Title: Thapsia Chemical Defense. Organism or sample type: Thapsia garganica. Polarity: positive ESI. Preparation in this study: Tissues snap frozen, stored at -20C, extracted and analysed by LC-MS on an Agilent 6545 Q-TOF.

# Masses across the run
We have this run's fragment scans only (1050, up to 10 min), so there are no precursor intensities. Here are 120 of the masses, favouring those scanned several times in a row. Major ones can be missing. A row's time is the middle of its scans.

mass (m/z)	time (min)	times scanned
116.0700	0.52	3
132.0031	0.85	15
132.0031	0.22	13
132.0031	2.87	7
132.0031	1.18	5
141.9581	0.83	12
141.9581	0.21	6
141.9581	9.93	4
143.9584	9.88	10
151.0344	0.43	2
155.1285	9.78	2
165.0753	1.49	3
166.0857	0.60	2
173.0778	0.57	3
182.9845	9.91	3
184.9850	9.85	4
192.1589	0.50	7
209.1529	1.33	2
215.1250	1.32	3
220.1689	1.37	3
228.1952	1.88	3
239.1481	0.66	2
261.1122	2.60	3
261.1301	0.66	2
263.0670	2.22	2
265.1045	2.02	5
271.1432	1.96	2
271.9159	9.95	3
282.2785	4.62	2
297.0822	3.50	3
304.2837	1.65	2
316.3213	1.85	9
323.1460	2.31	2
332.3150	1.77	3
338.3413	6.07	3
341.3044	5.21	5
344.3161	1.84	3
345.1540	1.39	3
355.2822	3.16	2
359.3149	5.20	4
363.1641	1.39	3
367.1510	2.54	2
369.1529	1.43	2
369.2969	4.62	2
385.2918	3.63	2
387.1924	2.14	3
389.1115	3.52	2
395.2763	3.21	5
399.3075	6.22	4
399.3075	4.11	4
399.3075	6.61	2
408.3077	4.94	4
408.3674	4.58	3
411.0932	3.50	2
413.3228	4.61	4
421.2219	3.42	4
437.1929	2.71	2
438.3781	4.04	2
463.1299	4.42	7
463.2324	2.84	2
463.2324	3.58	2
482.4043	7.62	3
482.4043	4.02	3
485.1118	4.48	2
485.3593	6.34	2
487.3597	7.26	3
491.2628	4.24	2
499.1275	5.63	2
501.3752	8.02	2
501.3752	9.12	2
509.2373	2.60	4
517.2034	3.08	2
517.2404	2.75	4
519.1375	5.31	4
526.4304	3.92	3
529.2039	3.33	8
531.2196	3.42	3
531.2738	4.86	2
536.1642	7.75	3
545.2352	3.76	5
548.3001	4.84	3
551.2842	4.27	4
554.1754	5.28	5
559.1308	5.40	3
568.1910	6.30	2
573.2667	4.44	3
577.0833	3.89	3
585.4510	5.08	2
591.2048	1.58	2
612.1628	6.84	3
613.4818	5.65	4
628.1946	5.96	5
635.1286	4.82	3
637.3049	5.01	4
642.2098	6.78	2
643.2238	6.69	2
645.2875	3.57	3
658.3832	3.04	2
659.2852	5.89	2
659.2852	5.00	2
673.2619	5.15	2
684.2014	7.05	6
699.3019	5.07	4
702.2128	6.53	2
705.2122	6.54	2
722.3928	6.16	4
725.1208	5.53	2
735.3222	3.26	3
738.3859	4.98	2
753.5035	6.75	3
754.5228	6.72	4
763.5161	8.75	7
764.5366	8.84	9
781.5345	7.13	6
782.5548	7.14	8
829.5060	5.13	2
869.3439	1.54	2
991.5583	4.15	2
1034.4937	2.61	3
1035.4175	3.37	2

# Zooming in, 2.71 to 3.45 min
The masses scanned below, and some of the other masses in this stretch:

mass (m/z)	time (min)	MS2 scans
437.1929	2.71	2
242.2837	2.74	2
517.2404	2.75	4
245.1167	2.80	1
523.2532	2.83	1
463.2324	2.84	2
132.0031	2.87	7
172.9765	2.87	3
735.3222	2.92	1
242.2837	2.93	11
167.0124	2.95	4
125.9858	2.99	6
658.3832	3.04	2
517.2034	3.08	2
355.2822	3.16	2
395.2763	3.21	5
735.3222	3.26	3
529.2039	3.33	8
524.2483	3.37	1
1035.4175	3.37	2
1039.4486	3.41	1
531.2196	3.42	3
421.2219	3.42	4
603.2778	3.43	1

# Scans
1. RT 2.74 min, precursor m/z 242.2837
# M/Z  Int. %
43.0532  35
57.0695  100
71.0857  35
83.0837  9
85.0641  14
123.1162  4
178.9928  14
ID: The ion is C16H36N+. Confidence 1.00.
Annotated peaks:
  71.0857 C5H11+
  57.0695 C4H9+
  43.0532 C3H7+

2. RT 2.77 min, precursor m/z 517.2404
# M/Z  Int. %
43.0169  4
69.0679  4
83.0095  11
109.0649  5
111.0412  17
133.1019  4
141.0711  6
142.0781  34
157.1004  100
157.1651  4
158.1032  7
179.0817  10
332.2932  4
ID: Likely formula C26H38O9 ([M+Na]+, ion C26H38NaO9+). This ion alone may not settle the call. Confidence 0.90.
Annotated peaks:
  157.1004 C12H13+
  142.0781 C11H10+•
  133.1019 C10H13+
  111.0412 C4H8NaO2+
  109.0649 C7H9O+
  83.0095 C2H4NaO2+

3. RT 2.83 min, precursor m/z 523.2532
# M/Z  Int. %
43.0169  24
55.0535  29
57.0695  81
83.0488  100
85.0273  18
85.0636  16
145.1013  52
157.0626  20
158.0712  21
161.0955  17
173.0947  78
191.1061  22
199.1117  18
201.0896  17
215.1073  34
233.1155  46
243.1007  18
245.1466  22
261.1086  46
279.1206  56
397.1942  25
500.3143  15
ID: Likely formula C27H38O10 ([M+H]+, ion C27H39O10+). Confidence 0.94.
Annotated peaks:
  279.1206 C15H19O5+
  243.1007 C15H15O3+
  233.1155 C14H17O3+
  215.1073 C14H15O2+
  201.0896 C13H13O2+
  199.1117 C14H15O+
  191.1061 C12H15O2+
  173.0947 C12H13O+
  161.0955 C11H13O+
  158.0712 C11H10O+•
  145.1013 C11H13+
  85.0636 C5H9O+
  85.0273 C4H5O2+
  83.0488 C5H7O+
  57.0695 C4H9+
  55.0535 C4H7+
  43.0169 C2H3O+
Possible structures for C27H38O10 [M+H]+ (probability):
  0.26 Trilobolide, CC=C(C)C(=O)OC1CC2C(=C1C)C1OC(=O)C(C)(O)C1(O)C(OC(=O)C(C)CC)CC2(C)OC(C)=O
  0.74 none of these

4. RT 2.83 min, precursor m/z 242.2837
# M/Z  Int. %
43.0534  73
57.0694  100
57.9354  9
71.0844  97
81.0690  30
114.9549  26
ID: The ion is C16H36N+. Confidence 1.00. Class: Organonitrogen compounds.
Annotated peaks:
  71.0844 C5H11+
  57.0694 C4H9+
  43.0534 C3H7+

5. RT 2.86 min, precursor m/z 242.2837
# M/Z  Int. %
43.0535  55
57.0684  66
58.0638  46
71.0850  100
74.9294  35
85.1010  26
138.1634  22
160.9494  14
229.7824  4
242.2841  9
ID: The ion is C16H36N+. Confidence 1.00.
Annotated peaks:
  242.2841 C16H36N+ (precursor)
  85.1010 C6H13+
  71.0850 C5H11+
  58.0638 C3H8N+
  43.0535 C3H7+

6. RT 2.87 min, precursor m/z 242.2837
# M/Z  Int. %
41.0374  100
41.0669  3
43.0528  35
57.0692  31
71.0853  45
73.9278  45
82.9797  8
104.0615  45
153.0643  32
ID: The ion is C16H36N+. Confidence 1.00.
Annotated peaks:
  71.0853 C5H11+
  57.0692 C4H9+
  41.0374 C3H5+

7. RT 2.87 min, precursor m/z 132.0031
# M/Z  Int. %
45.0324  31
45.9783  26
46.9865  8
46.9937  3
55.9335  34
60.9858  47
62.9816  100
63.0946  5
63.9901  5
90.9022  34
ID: Reads as inorganic or metal-containing ion. Confidence 0.80.

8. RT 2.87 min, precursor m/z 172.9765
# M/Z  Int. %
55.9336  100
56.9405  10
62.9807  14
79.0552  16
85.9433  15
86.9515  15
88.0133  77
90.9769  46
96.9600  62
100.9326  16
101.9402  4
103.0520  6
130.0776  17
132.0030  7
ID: Reads as inorganic or metal-containing ion. Confidence 0.80.

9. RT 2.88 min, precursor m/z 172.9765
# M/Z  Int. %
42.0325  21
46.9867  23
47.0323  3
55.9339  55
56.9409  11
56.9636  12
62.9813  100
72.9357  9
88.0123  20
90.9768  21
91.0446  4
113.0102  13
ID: Reads as inorganic or metal-containing ion. Confidence 0.80.

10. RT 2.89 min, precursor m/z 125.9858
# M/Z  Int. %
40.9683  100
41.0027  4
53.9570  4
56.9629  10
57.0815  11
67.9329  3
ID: Reads as inorganic or metal-containing ion. Confidence 0.80.

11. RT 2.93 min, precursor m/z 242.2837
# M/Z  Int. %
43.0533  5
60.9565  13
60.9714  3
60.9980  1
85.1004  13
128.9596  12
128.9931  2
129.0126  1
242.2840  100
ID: The ion is C16H36N+.

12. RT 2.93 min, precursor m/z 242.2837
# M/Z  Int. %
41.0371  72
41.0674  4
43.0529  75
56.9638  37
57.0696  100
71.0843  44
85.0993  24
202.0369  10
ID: The ion is C16H36N+. A better scan would help confirm this.

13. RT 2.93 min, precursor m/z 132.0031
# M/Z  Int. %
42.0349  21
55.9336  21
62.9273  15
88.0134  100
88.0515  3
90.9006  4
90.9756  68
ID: Probably not a sample metabolite as such: salt cluster ion, C3H4NO2Na2+. A better scan would help confirm this. Confidence 0.94.

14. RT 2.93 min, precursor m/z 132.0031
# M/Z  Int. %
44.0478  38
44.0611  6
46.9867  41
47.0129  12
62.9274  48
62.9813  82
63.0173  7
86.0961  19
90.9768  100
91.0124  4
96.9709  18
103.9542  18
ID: Reads as inorganic or metal-containing ion. A better scan would help confirm this. Confidence 0.73.

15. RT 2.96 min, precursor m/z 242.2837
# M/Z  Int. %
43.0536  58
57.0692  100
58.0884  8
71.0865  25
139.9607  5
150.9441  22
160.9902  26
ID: The ion is C16H36N+. Confidence 1.00.
Annotated peaks:
  71.0865 C5H11+
  57.0692 C4H9+
  43.0536 C3H7+

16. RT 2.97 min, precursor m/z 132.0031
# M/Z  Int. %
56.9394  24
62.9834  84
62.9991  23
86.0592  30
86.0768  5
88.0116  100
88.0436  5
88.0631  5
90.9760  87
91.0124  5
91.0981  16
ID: Reads as inorganic or metal-containing ion. A better scan would help confirm this. Confidence 0.68.

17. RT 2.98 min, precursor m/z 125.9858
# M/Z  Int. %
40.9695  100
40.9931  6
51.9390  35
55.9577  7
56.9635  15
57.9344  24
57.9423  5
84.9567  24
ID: Reads as inorganic or metal-containing ion. Confidence 0.80.

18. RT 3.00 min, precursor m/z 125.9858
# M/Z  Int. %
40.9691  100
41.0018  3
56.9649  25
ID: Reads as inorganic or metal-containing ion. Confidence 0.80.

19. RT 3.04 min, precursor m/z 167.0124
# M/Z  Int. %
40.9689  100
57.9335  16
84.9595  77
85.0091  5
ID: Reads as inorganic or metal-containing ion. A better scan would help confirm this. Confidence 0.76.

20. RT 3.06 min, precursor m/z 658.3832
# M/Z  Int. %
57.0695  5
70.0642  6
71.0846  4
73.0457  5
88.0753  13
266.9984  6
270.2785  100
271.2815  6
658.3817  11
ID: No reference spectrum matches. No formula scored well. Low-mass fragments fit 88.0753 C4H10NO+, 70.0642 C4H8N+.

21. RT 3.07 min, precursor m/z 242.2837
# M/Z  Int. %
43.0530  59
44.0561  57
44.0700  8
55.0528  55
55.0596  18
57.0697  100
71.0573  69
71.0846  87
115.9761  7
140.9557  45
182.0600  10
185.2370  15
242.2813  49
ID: The ion is C16H36N+.

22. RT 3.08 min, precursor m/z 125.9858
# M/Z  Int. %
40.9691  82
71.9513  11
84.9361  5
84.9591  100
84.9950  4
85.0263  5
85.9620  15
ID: Reads as inorganic or metal-containing ion. Confidence 0.80.

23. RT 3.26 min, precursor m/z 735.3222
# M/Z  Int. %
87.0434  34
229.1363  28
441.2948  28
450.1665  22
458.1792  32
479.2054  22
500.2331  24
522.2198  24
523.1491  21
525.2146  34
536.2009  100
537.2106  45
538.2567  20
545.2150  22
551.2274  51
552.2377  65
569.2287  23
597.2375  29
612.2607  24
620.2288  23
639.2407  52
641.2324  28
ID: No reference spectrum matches. Tentative formulas, best first: C39H51N4O6S2+ 0.16. Low-mass fragments fit 87.0434 C4H7O2+.

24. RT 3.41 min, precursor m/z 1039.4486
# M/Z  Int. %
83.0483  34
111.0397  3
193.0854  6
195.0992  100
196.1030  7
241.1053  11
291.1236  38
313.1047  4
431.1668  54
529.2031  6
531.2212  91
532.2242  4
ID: The ion is C52H72NaO20+. Confidence 0.99.
Annotated peaks:
  291.1236 C16H19O5+
  195.0992 C9H16NaO3+
  193.0854 C11H13O3+
  83.0483 C5H7O+

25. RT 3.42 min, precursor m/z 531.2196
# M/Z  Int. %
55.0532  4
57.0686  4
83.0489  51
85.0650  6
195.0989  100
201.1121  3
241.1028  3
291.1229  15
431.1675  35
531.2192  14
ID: [M+Na]+ of C26H36O10; a weak lead is CC=C(C)C(=O)OC(c1cc(OC)c2c(c1)OCO2)C(C)OC(=O)C(C)(O)C(C)OC(=O)CC(C)C or something close to it. Confidence 0.53.
Annotated peaks:
  531.2192 C26H36NaO10+ (precursor)
  291.1229 C16H19O5+
  195.0989 C9H16NaO3+
  85.0650 C5H9O+
  83.0489 C5H7O+
  57.0686 C4H9+
Possible structures for C26H36O10 [M+Na]+ (probability):
  0.37 CC=C(C)C(=O)OC(c1cc(OC)c2c(c1)OCO2)C(C)OC(=O)C(C)(O)C(C)OC(=O)CC(C)C
  0.26 CC=C(C)C(=O)OC(c1cc(OC)c2c(c1)OCO2)C(C)OC(=O)C(C)(O)C(C)OC(=O)C(C)CC
  0.07 COc1cc(C(OC(=O)C=C(C)C)C(C)OC(=O)C(C)(O)C(C)OC(=O)CC(C)C)cc2c1OCO2
  0.30 none of these

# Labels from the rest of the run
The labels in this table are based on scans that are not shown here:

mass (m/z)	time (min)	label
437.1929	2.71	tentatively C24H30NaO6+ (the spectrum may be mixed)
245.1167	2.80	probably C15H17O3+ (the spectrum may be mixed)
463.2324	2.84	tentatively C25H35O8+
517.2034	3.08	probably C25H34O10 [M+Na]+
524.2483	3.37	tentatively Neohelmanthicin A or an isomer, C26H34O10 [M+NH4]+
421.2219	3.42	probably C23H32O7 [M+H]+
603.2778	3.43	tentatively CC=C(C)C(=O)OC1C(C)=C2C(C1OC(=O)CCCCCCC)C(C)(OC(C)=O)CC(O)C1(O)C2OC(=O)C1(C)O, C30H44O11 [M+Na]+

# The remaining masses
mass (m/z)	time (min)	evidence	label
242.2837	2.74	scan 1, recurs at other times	C16H36N+ (perhaps background, or a peak's tail)
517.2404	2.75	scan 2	probably C26H38O9 [M+Na]+
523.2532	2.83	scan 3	probably C27H38O10 [M+H]+
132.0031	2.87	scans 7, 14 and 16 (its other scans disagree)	probably an inorganic or metal-containing ion
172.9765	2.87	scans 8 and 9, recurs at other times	probably an inorganic or metal-containing ion (perhaps background, or a peak's tail)
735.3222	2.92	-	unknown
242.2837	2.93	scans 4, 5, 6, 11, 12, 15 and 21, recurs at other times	C16H36N+ (perhaps background, or a peak's tail)
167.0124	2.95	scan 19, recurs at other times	probably an inorganic or metal-containing ion (perhaps background, or a peak's tail)
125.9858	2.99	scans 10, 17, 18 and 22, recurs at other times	probably an inorganic or metal-containing ion (perhaps background, or a peak's tail)
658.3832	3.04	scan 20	unknown
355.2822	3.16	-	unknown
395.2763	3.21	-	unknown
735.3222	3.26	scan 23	unknown
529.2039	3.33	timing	probably [M+Na]+ of the molecule that gives 524.2483 (tentatively Neohelmanthicin A or an isomer)
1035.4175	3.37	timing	probably [2M+Na]+ of the molecule that gives 524.2483 (tentatively Neohelmanthicin A or an isomer)
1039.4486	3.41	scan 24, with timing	probably [2M+Na]+ of the molecule that gives 531.2196 (C26H36O10)
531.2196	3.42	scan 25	tentatively CC=C(C)C(=O)OC(c1cc(OC)c2c(c1)OCO2)C(C)OC(=O)C(C)(O)C(C)OC(=O)CC(C)C or an isomer, C26H36O10 [M+Na]+

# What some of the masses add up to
- At 3.37 min, 3 masses probably come from one molecule, tentatively Neohelmanthicin A or an isomer (C26H34O10): 524.2483 [M+NH4]+, 529.2039 [M+Na]+ and 1035.4175 [2M+Na]+.
- At 3.42 min, 2 masses probably come from one molecule, tentatively CC=C(C)C(=O)OC(c1cc(OC)c2c(c1)OCO2)C(C)OC(=O)C(C)(O)C(C)OC(=O)CC(C)C or an isomer (C26H36O10): 531.2196 [M+Na]+ and 1039.4486 [2M+Na]+.